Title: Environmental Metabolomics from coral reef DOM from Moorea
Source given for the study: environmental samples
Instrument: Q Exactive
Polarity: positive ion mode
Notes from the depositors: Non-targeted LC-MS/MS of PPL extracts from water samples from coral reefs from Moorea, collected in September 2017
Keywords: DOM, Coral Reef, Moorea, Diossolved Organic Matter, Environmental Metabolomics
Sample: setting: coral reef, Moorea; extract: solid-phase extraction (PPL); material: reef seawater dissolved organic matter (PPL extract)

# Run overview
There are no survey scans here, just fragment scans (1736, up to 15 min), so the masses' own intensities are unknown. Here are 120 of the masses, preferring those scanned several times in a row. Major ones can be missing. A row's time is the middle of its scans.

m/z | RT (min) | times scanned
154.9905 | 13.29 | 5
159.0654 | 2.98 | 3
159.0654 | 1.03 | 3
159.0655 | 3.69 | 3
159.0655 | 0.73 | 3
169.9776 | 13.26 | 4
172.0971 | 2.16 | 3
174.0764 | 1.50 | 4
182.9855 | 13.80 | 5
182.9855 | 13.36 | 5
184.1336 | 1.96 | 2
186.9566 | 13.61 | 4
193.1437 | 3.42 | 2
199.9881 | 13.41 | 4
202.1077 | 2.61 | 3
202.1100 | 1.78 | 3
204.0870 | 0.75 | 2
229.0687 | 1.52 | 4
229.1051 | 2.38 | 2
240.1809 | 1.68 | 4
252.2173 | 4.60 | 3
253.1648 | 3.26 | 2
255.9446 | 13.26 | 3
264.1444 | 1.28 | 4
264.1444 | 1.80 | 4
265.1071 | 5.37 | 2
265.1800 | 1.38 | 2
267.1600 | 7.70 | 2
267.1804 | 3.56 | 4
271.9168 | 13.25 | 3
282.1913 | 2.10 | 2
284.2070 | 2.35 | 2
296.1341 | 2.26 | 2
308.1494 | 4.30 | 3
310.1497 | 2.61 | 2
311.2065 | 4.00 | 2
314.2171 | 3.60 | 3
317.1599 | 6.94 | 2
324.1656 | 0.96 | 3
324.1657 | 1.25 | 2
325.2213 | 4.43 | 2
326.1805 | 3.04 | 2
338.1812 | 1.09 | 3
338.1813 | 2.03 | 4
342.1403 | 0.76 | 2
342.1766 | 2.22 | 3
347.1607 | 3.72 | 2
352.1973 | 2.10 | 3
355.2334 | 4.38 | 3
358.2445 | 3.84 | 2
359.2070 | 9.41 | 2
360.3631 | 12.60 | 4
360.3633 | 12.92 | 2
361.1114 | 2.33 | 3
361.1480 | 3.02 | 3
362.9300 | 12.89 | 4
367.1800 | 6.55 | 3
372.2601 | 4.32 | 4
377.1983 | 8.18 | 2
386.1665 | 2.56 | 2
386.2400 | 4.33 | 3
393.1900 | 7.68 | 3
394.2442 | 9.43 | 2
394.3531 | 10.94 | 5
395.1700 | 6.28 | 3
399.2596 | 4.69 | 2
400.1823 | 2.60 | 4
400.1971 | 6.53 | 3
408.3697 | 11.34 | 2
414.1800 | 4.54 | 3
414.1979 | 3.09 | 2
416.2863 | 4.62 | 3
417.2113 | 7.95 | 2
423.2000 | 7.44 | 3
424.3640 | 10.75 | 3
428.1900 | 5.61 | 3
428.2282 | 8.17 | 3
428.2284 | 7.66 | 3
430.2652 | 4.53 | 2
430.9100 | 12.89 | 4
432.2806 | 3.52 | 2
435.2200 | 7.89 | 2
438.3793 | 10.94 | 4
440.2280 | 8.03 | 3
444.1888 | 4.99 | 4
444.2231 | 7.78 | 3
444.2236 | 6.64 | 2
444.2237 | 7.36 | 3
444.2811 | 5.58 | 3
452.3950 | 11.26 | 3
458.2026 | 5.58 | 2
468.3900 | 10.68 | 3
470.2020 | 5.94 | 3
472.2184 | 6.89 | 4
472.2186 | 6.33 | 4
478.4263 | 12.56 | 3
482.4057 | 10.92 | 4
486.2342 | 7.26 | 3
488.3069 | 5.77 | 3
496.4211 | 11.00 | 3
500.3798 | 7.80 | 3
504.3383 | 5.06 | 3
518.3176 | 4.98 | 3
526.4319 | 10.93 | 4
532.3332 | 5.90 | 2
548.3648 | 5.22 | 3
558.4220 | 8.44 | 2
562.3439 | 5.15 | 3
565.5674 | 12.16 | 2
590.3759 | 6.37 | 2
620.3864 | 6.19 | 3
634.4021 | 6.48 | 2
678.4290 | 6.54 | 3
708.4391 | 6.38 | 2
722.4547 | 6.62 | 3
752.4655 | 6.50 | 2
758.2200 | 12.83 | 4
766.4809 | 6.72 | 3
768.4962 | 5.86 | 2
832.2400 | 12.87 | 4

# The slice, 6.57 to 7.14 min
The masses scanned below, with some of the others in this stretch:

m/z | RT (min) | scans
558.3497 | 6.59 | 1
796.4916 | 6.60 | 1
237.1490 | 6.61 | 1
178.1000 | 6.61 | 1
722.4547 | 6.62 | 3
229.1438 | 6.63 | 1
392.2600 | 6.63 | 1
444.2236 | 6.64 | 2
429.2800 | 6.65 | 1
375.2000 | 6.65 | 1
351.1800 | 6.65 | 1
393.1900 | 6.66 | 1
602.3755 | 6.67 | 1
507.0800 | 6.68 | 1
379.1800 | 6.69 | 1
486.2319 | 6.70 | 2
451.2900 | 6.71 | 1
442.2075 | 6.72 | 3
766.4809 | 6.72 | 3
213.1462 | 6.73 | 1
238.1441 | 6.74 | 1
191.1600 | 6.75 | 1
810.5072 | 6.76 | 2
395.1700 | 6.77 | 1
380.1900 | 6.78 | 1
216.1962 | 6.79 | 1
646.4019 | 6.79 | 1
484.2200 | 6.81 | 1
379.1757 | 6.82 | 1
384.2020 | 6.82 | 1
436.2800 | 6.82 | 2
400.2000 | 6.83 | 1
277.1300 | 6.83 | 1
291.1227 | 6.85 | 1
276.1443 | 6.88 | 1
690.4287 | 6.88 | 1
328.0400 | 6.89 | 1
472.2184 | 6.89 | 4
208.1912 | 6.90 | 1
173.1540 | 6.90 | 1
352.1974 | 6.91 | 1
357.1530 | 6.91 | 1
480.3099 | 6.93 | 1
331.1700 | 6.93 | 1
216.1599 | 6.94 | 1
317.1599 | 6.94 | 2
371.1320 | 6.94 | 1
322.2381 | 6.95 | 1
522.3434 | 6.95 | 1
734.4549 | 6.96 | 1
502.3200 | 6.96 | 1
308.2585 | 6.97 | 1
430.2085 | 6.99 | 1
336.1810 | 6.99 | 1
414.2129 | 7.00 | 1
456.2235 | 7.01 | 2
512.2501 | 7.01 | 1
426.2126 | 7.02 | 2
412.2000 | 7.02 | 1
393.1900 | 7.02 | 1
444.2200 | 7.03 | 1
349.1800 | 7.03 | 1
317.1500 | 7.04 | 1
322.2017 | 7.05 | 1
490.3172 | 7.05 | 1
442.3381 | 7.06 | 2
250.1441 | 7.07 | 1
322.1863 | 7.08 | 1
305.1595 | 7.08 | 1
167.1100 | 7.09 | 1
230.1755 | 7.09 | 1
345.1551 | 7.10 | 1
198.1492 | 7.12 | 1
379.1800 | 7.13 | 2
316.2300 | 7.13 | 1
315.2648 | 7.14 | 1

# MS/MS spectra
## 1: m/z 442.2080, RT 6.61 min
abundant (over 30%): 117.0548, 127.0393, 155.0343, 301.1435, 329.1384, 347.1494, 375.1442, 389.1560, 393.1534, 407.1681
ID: Ion formula C21H32NO9+; adduct and structure open. Estimated probability 1.00.
Annotated peaks:
393.1534 C20H25O8+
375.1442 C20H23O7+
347.1494 C19H23O6+
329.1384 C19H21O5+
301.1435 C18H21O4+
155.0343 C7H7O4+
127.0393 C6H7O3+
117.0548 C5H9O3+

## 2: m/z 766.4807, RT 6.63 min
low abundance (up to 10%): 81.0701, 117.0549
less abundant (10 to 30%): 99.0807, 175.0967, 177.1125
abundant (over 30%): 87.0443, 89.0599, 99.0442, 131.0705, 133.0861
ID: Ion C34H72NO17+, likely [M+NH4]+ of C34H68O17; structure open. Estimated probability 0.90.
Annotated peaks:
177.1125 C8H17O4+
175.0967 C8H15O4+
133.0861 C6H13O3+
131.0705 C6H11O3+
117.0549 C5H9O3+
99.0807 C6H11O+
99.0442 C5H7O2+
89.0599 C4H9O2+
87.0443 C4H7O2+
81.0701 C6H9+

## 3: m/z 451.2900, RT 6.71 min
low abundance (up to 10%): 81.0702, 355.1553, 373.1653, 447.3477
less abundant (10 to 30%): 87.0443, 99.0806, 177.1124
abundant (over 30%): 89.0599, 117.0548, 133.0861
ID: Tentative formulas, best first: C22H43O9+ 0.52. If right, neutral C22H42O9, [M+H]+. If C22H43O9+: fragment formulas: 177.1124 C8H17O4+, 133.0861 C6H13O3+, 117.0548 C5H9O3+, 99.0806 C6H11O+, 89.0599 C4H9O2+, 87.0443 C4H7O2+, 81.0702 C6H9+.

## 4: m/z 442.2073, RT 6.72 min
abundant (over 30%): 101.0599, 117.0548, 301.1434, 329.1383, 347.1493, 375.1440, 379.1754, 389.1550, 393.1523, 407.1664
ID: Ion C21H32NO9+, likely [M+NH4]+ of C21H28O9; structure open. Estimated probability 0.95.
Annotated peaks:
379.1754 C20H27O7+ (CH5NO2 lost)
375.1440 C20H23O7+
347.1493 C19H23O6+
329.1383 C19H21O5+
301.1434 C18H21O4+
117.0548 C5H9O3+
101.0599 C5H9O2+

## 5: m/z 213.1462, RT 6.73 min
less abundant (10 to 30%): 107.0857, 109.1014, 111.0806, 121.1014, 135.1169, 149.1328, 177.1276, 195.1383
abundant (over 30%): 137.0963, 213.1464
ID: Ion formula C10H22NaO3+; adduct and structure open. This ion alone may not settle the call.

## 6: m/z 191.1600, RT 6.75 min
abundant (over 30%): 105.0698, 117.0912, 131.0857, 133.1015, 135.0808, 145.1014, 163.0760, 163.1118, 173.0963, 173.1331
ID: No annotation.

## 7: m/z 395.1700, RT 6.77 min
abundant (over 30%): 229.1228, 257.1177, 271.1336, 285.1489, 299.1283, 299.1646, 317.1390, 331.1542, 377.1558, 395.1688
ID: Tentative composition C20H27O8+. Estimated probability 0.72.
Annotated peaks:
395.1688 precursor
331.1542 C19H23O5+ (CH2O2 + H2O lost)
317.1390 C18H21O5+ (C2H6O3 lost)
299.1646 C19H23O3+ (CH4O5 lost)
299.1283 C18H19O4+
285.1489 C18H21O3+
271.1336 C17H19O3+
257.1177 C16H17O3+
229.1228 C15H17O2+

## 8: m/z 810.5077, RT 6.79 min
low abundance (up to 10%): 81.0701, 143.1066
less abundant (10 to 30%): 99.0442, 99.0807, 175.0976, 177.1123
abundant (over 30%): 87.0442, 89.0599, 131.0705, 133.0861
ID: Ion C36H76NO18+, likely [M+NH4]+ of C36H72O18; structure open. Estimated probability 0.90.
Annotated peaks:
177.1123 C8H17O4+
175.0976 C8H15O4+
143.1066 C8H15O2+
133.0861 C6H13O3+
131.0705 C6H11O3+
99.0807 C6H11O+
99.0442 C5H7O2+
89.0599 C4H9O2+
87.0442 C4H7O2+
81.0701 C6H9+

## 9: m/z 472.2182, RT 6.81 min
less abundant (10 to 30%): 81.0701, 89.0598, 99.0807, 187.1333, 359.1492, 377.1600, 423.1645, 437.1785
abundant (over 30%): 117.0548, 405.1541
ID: Ion C22H34NO10+, likely [M+NH4]+ of C22H30O10; structure open. Estimated probability 0.89.
Annotated peaks:
423.1645 C21H27O9+
405.1541 C21H25O8+
377.1600 C20H25O7+
359.1492 C20H23O6+
187.1333 C10H19O3+
117.0548 C5H9O3+
99.0807 C6H11O+
89.0598 C4H9O2+
81.0701 C6H9+

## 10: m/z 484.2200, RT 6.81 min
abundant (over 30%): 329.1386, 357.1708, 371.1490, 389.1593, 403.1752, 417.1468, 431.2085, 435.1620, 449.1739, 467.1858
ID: Ion C23H34NO10+, likely [M+NH4]+ of C23H30O10; structure open. Estimated probability 0.95.
Annotated peaks:
403.1752 C22H27O7+
389.1593 C21H25O7+
371.1490 C21H23O6+
357.1708 C21H25O5+

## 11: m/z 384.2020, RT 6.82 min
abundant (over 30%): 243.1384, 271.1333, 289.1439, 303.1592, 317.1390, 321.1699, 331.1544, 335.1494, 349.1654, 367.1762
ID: Ion C19H30NO7+, likely [M+NH4]+ of C19H26O7; structure open. Estimated probability 0.95.
Annotated peaks:
367.1762 C19H27O7+ (NH3 lost)
349.1654 C19H25O6+ (H2O + NH3 lost)
335.1494 C18H23O6+
331.1544 C19H23O5+ (2 H2O + NH3 lost)
321.1699 C18H25O5+ (CH5NO2 lost)
317.1390 C18H21O5+
303.1592 C18H23O4+
289.1439 C17H21O4+
271.1333 C17H19O3+
243.1384 C16H19O2+

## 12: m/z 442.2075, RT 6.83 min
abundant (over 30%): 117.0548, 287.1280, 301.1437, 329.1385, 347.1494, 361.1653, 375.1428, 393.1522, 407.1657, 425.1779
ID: Ion C21H32NO9+, likely [M+NH4]+ of C21H28O9; structure open. Estimated probability 0.94.
Annotated peaks:
375.1428 C20H23O7+
361.1653 C20H25O6+
347.1494 C19H23O6+
329.1385 C19H21O5+
301.1437 C18H21O4+
117.0548 C5H9O3+

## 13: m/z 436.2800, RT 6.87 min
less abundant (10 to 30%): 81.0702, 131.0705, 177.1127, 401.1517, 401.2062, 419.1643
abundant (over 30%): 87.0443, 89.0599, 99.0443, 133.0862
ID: Low-mass fragments fit 133.0862 C6H13O3+, 131.0705 C6H11O3+, 99.0443 C5H7O2+, 89.0599 C4H9O2+, 87.0443 C4H7O2+, 81.0702 C6H9+.

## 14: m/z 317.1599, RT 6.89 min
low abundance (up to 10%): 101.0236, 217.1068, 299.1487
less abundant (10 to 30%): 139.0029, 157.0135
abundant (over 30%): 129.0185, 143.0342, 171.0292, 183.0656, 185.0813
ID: Ion formula C15H25O7+; adduct and structure open. Estimated probability 0.97. Likely class: Carboxylic acids and derivatives.
Annotated peaks:
299.1487 C15H23O6+ (H2O lost)
217.1068 C10H17O5+
185.0813 C9H13O4+
183.0656 C9H11O4+
171.0292 C7H7O5+
157.0135 C6H5O5+
143.0342 C6H7O4+
129.0185 C5H5O4+
101.0236 C4H5O3+

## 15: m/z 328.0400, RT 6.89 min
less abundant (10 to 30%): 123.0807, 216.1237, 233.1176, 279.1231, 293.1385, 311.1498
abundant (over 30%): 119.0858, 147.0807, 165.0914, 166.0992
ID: Low-mass fragments fit 123.0807 C8H11O+, 119.0858 C9H11+.

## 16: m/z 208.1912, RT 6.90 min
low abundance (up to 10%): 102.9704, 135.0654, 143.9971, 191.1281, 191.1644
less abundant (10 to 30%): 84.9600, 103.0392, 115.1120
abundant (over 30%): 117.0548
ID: Ion C10H26NO3+, likely [M+NH4]+ of C10H22O3; structure open. Some main peaks are unassigned, so the spectrum may be mixed.

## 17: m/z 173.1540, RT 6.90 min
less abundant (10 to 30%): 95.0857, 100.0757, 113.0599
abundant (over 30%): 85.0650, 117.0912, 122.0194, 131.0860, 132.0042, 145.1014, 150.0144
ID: Ion C10H21O2+, likely [M+H]+ of C10H20O2; structure open.

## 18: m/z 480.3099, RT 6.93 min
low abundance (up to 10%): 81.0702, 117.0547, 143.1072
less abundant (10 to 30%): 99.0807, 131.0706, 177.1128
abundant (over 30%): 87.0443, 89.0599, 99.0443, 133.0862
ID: Tentative formulas, best first: C23H47NO7P+ 0.43. Low-mass fragments fit 143.1072 C8H15O2+, 133.0862 C6H13O3+, 131.0706 C6H11O3+, 117.0547 C5H9O3+, 99.0807 C6H11O+, 99.0443 C5H7O2+, 89.0599 C4H9O2+, 87.0443 C4H7O2+, 81.0702 C6H9+.

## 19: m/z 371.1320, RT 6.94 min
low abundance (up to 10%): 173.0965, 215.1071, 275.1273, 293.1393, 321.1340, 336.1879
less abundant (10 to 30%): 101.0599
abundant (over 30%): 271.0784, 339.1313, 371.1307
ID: Ion C15H24NaO9+, likely [M+Na]+ of C15H24O9; structure open. Estimated probability 0.92. Likely class: Carboxylic acids and derivatives. A better scan would help confirm this.
Annotated peaks:
371.1307 precursor
271.0784 C10H16NaO7+
215.1071 C14H15O2+
173.0965 C12H13O+
101.0599 C5H9O2+

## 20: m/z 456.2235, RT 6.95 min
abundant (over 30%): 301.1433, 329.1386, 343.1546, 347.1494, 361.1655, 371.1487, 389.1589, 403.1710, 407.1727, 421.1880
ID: Ion formula C22H34NO9+; adduct and structure open. Estimated probability 1.00.
Annotated peaks:
421.1880 C22H29O8+ (H2O + NH3 lost)
389.1589 C21H25O7+
371.1487 C21H23O6+
361.1655 C20H25O6+
347.1494 C19H23O6+
343.1546 C20H23O5+
329.1386 C19H21O5+

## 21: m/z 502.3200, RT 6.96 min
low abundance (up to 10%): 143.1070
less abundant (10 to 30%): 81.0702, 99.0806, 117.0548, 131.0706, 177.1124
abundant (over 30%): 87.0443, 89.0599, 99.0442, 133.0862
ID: Tentative formulas, best first: C26H48NO6S+ 0.72. If C26H48NO6S+: fragments: 143.1070 C8H15O2+, 131.0706 C6H11O3+, 117.0548 C5H9O3+, 99.0806 C6H11O+, 99.0442 C5H7O2+, 87.0443 C4H7O2+, 81.0702 C6H9+.

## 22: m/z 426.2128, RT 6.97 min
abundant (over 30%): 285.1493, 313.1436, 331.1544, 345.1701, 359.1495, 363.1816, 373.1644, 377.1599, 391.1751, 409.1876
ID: Ion C21H32NO8+, likely [M+NH4]+ of C21H28O8; structure open. Estimated probability 0.96.
Annotated peaks:
409.1876 C21H29O8+ (NH3 lost)
391.1751 C21H27O7+ (H2O + NH3 lost)
377.1599 C20H25O7+
373.1644 C21H25O6+ (2 H2O + NH3 lost)
363.1816 C20H27O6+ (CH5NO2 lost)
359.1495 C20H23O6+
345.1701 C20H25O5+
331.1544 C19H23O5+
313.1436 C19H21O4+
285.1493 C18H21O3+

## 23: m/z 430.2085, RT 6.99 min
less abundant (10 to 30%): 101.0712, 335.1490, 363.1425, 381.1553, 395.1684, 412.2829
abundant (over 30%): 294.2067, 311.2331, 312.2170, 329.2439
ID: Ion formula C20H32NO9+; adduct and structure open. A better scan would help confirm this.

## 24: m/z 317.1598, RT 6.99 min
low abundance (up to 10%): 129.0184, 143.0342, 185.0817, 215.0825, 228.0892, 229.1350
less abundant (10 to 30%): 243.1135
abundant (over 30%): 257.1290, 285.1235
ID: Likely metal adduct ion. Estimated probability 0.54.

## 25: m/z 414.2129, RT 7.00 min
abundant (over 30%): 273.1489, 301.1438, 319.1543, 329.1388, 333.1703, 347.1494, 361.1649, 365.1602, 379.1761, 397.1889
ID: Ion formula C20H32NO8+; adduct and structure open. Estimated probability 1.00.
Annotated peaks:
379.1761 C20H27O7+ (H2O + NH3 lost)
365.1602 C19H25O7+
361.1649 C20H25O6+ (2 H2O + NH3 lost)
347.1494 C19H23O6+
333.1703 C19H25O5+
329.1388 C19H21O5+
319.1543 C18H23O5+
301.1438 C18H21O4+
273.1489 C17H21O3+

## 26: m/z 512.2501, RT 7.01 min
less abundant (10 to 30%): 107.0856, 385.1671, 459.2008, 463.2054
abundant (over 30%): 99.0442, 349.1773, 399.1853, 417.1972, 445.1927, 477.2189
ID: Low-mass fragments fit 107.0856 C8H11+, 99.0442 C5H7O2+.

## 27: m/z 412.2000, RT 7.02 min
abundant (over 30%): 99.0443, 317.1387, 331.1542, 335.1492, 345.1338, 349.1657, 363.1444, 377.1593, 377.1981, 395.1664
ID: Low-mass fragments fit 99.0443 C5H7O2+.

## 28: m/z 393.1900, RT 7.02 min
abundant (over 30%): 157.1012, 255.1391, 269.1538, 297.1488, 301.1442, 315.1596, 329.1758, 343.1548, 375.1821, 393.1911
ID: Ion C21H29O7+, likely [M+H]+ of C21H28O7; structure open. Estimated probability 0.86.
Annotated peaks:
393.1911 precursor
375.1821 C21H27O6+ (H2O lost)
343.1548 C20H23O5+
329.1758 C20H25O4+ (CH2O2 + H2O lost)
315.1596 C19H23O4+ (C2H6O3 lost)
301.1442 C18H21O4+ (C3H8O3 lost)
297.1488 C19H21O3+
269.1538 C18H21O2+
255.1391 C17H19O2+
157.1012 C12H13+

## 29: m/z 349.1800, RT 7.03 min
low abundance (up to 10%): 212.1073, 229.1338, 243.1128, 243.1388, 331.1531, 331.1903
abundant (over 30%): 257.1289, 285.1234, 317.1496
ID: Likely metal adduct ion. Estimated probability 0.55.

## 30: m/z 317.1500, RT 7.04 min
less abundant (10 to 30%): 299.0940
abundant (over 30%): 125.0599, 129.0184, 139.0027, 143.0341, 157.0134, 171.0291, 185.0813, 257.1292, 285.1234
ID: Ion C17H21N2O4+, likely [M+H]+ of C17H20N2O4; structure open. Estimated probability 0.87.
Annotated peaks:
285.1234 C16H17N2O3+ (CH4O lost)
257.1292 C15H17N2O2+ (C2H4O2 lost)
185.0813 C9H13O4+
143.0341 C6H7O4+
129.0184 C5H5O4+
125.0599 C7H9O2+

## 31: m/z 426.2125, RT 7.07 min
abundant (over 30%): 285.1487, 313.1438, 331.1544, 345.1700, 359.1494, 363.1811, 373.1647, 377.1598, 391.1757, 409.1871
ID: Ion C21H32NO8+, likely [M+NH4]+ of C21H28O8; structure open. Estimated probability 0.94.
Annotated peaks:
409.1871 C21H29O8+ (NH3 lost)
391.1757 C21H27O7+ (H2O + NH3 lost)
377.1598 C20H25O7+
373.1647 C21H25O6+ (2 H2O + NH3 lost)
363.1811 C20H27O6+ (CH5NO2 lost)
359.1494 C20H23O6+
345.1700 C20H25O5+
331.1544 C19H23O5+
313.1438 C19H21O4+
285.1487 C18H21O3+

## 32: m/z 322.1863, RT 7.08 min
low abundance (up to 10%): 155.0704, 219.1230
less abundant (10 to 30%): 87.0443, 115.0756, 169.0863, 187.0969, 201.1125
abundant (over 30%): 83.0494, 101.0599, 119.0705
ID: Ion C14H28NO7+, likely [M+NH4]+ of C14H24O7; structure open. Estimated probability 0.97.
Annotated peaks:
219.1230 C10H19O5+
201.1125 C10H17O4+
187.0969 C9H15O4+
169.0863 C9H13O3+
155.0704 C8H11O3+
119.0705 C5H11O3+
115.0756 C6H11O2+
101.0599 C5H9O2+
87.0443 C4H7O2+
83.0494 C5H7O+

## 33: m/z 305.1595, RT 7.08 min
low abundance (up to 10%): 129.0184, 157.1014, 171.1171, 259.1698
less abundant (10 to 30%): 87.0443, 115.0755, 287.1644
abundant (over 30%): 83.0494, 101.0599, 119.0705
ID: Comes out with scan 32, and together they fit one molecule, C14H24O7, as [M+NH4]+ there and [M+H]+ here. The ion is then C14H25O7+.
Annotated peaks:
171.1171 C13H15+
157.1014 C12H13+
129.0184 C5H5O4+
119.0705 C5H11O3+
115.0755 C6H11O2+
101.0599 C5H9O2+
87.0443 C4H7O2+
83.0494 C5H7O+

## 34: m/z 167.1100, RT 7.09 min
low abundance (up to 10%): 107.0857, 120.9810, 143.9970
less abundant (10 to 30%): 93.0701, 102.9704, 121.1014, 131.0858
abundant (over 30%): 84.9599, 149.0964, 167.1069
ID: Not annotated.

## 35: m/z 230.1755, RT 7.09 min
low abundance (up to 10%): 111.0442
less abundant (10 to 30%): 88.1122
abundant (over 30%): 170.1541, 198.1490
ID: Ion C12H24NO3+, likely [M+H]+ of C12H23NO3; structure open. Estimated probability 1.00. Likely class: Fatty Acyls.
Annotated peaks:
198.1490 C11H20NO2+ (CH4O lost)
170.1541 C10H20NO+ (C2H4O2 lost)
111.0442 C6H7O2+
88.1122 C5H14N+

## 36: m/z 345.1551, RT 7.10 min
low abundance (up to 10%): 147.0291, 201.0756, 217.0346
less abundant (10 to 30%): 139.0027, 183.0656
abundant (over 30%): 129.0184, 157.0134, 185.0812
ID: Ion C16H25O8+, likely [M+H]+ of C16H24O8; structure open. Estimated probability 0.80.
Annotated peaks:
217.0346 C8H9O7+
201.0756 C9H13O5+
185.0812 C9H13O4+
183.0656 C9H11O4+
157.0134 C6H5O5+
147.0291 C5H7O5+
129.0184 C5H5O4+

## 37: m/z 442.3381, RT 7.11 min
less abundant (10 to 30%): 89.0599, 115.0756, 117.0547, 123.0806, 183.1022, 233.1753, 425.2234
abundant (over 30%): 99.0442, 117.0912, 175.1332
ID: Tentatively PPG (7), CC(O)COC(C)COC(C)COC(C)COC(C)COC(C)COC(C)CO or a related isomer (C21H44O8, [M+NH4]+). Estimated probability 0.55.
Annotated peaks:
233.1753 C12H25O4+
183.1022 C10H15O3+
175.1332 C9H19O3+
123.0806 C8H11O+
117.0912 C6H13O2+
117.0547 C5H9O3+
115.0756 C6H11O2+
99.0442 C5H7O2+
89.0599 C4H9O2+
Structure candidates for C21H44O8 [M+NH4]+, most likely first:
PPG (7), CC(O)COC(C)COC(C)COC(C)COC(C)COC(C)COC(C)CO: 0.08
OCCCOCCCOCCCOCCCOCCCOCCCOCCCO: 0.03
something else: 0.89

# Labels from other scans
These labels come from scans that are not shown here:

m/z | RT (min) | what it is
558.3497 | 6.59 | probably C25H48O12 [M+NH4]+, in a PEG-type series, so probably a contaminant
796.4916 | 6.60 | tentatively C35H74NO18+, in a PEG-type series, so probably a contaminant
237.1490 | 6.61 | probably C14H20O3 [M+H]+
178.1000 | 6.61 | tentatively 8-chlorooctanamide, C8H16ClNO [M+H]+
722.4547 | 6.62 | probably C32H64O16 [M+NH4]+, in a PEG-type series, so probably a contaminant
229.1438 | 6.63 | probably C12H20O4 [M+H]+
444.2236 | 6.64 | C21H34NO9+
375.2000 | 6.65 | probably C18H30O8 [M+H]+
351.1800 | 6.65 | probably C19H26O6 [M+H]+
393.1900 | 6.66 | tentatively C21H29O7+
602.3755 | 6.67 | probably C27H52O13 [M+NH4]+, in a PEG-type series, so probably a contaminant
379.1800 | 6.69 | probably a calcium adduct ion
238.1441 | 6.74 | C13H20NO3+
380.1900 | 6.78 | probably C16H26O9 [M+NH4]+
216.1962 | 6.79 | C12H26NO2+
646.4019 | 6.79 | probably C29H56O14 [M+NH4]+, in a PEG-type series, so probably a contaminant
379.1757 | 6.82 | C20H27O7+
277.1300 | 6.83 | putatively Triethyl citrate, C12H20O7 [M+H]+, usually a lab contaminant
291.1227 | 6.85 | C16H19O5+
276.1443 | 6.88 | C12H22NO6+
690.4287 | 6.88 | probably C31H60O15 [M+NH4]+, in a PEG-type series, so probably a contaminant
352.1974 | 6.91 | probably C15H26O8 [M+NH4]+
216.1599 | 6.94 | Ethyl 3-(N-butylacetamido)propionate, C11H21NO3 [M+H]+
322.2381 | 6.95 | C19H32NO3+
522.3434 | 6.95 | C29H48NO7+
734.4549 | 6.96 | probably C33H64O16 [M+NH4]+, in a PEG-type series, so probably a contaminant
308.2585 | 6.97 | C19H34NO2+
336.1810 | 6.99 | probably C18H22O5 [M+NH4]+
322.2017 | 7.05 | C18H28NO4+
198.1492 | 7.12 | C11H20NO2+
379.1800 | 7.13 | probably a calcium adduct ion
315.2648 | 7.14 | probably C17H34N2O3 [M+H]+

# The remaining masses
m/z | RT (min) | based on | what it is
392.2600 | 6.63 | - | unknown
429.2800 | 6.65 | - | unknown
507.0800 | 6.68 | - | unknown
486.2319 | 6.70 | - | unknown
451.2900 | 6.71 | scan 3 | unknown
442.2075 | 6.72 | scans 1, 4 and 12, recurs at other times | probably C21H28O9 [M+NH4]+ (perhaps background, or a peak's tail)
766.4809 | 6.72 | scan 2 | probably C34H68O17 [M+NH4]+, in a PEG-type series, so probably a contaminant
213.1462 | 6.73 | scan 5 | probably C10H22NaO3+
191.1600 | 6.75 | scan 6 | unknown
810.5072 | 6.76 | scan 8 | probably C36H72O18 [M+NH4]+, in a PEG-type series, so probably a contaminant
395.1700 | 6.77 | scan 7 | tentatively C20H27O8+
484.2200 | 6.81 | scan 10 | probably C23H30O10 [M+NH4]+
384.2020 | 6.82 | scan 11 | probably C19H26O7 [M+NH4]+
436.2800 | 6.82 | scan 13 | unknown
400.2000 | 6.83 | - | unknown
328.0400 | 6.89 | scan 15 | unknown
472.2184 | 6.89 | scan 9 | probably C22H30O10 [M+NH4]+
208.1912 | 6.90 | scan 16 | probably C10H22O3 [M+NH4]+ (the spectrum may be mixed)
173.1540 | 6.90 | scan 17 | probably C10H20O2 [M+H]+
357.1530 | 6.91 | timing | probably [M+Na]+ of the molecule that gives 352.1974 (C15H26O8)
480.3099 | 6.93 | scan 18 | unknown
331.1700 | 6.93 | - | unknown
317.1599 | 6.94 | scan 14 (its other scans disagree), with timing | probably [M+H-H2O]+ of the molecule that gives 352.1974 (C15H26O8)
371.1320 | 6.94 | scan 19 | probably C15H24O9 [M+Na]+
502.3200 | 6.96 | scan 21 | unknown
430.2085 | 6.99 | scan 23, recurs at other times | probably C20H32NO9+ (perhaps background, or a peak's tail)
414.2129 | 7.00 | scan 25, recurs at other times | C20H32NO8+ (perhaps background, or a peak's tail)
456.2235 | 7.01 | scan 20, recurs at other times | C22H34NO9+ (perhaps background, or a peak's tail)
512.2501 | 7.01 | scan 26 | unknown
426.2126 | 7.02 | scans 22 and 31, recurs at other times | probably C21H28O8 [M+NH4]+ (perhaps background, or a peak's tail)
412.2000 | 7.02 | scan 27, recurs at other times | unknown (perhaps background, or a peak's tail)
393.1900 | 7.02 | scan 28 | probably C21H28O7 [M+H]+
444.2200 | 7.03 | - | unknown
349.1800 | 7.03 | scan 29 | probably a metal adduct ion
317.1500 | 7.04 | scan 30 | probably C17H20N2O4 [M+H]+
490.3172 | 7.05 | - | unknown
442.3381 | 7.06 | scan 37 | tentatively PPG (7) or an isomer, C21H44O8 [M+NH4]+, usually a lab contaminant
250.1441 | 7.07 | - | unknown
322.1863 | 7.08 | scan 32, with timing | probably [M+NH4]+ of the molecule that gives 305.1595 (C14H24O7)
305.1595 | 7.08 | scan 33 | probably C14H24O7 [M+H]+
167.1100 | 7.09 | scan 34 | unknown
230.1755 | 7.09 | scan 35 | probably C12H23NO3 [M+H]+
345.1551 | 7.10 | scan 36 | probably C16H24O8 [M+H]+
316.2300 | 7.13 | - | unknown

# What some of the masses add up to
- At 6.91 min, 3 masses probably come from one molecule, C15H26O8: 352.1974 [M+NH4]+, 357.1530 [M+Na]+ and 317.1599 [M+H-H2O]+.
- At 7.08 min, 2 masses probably come from one molecule, C14H24O7: 305.1595 [M+H]+ and 322.1863 [M+NH4]+.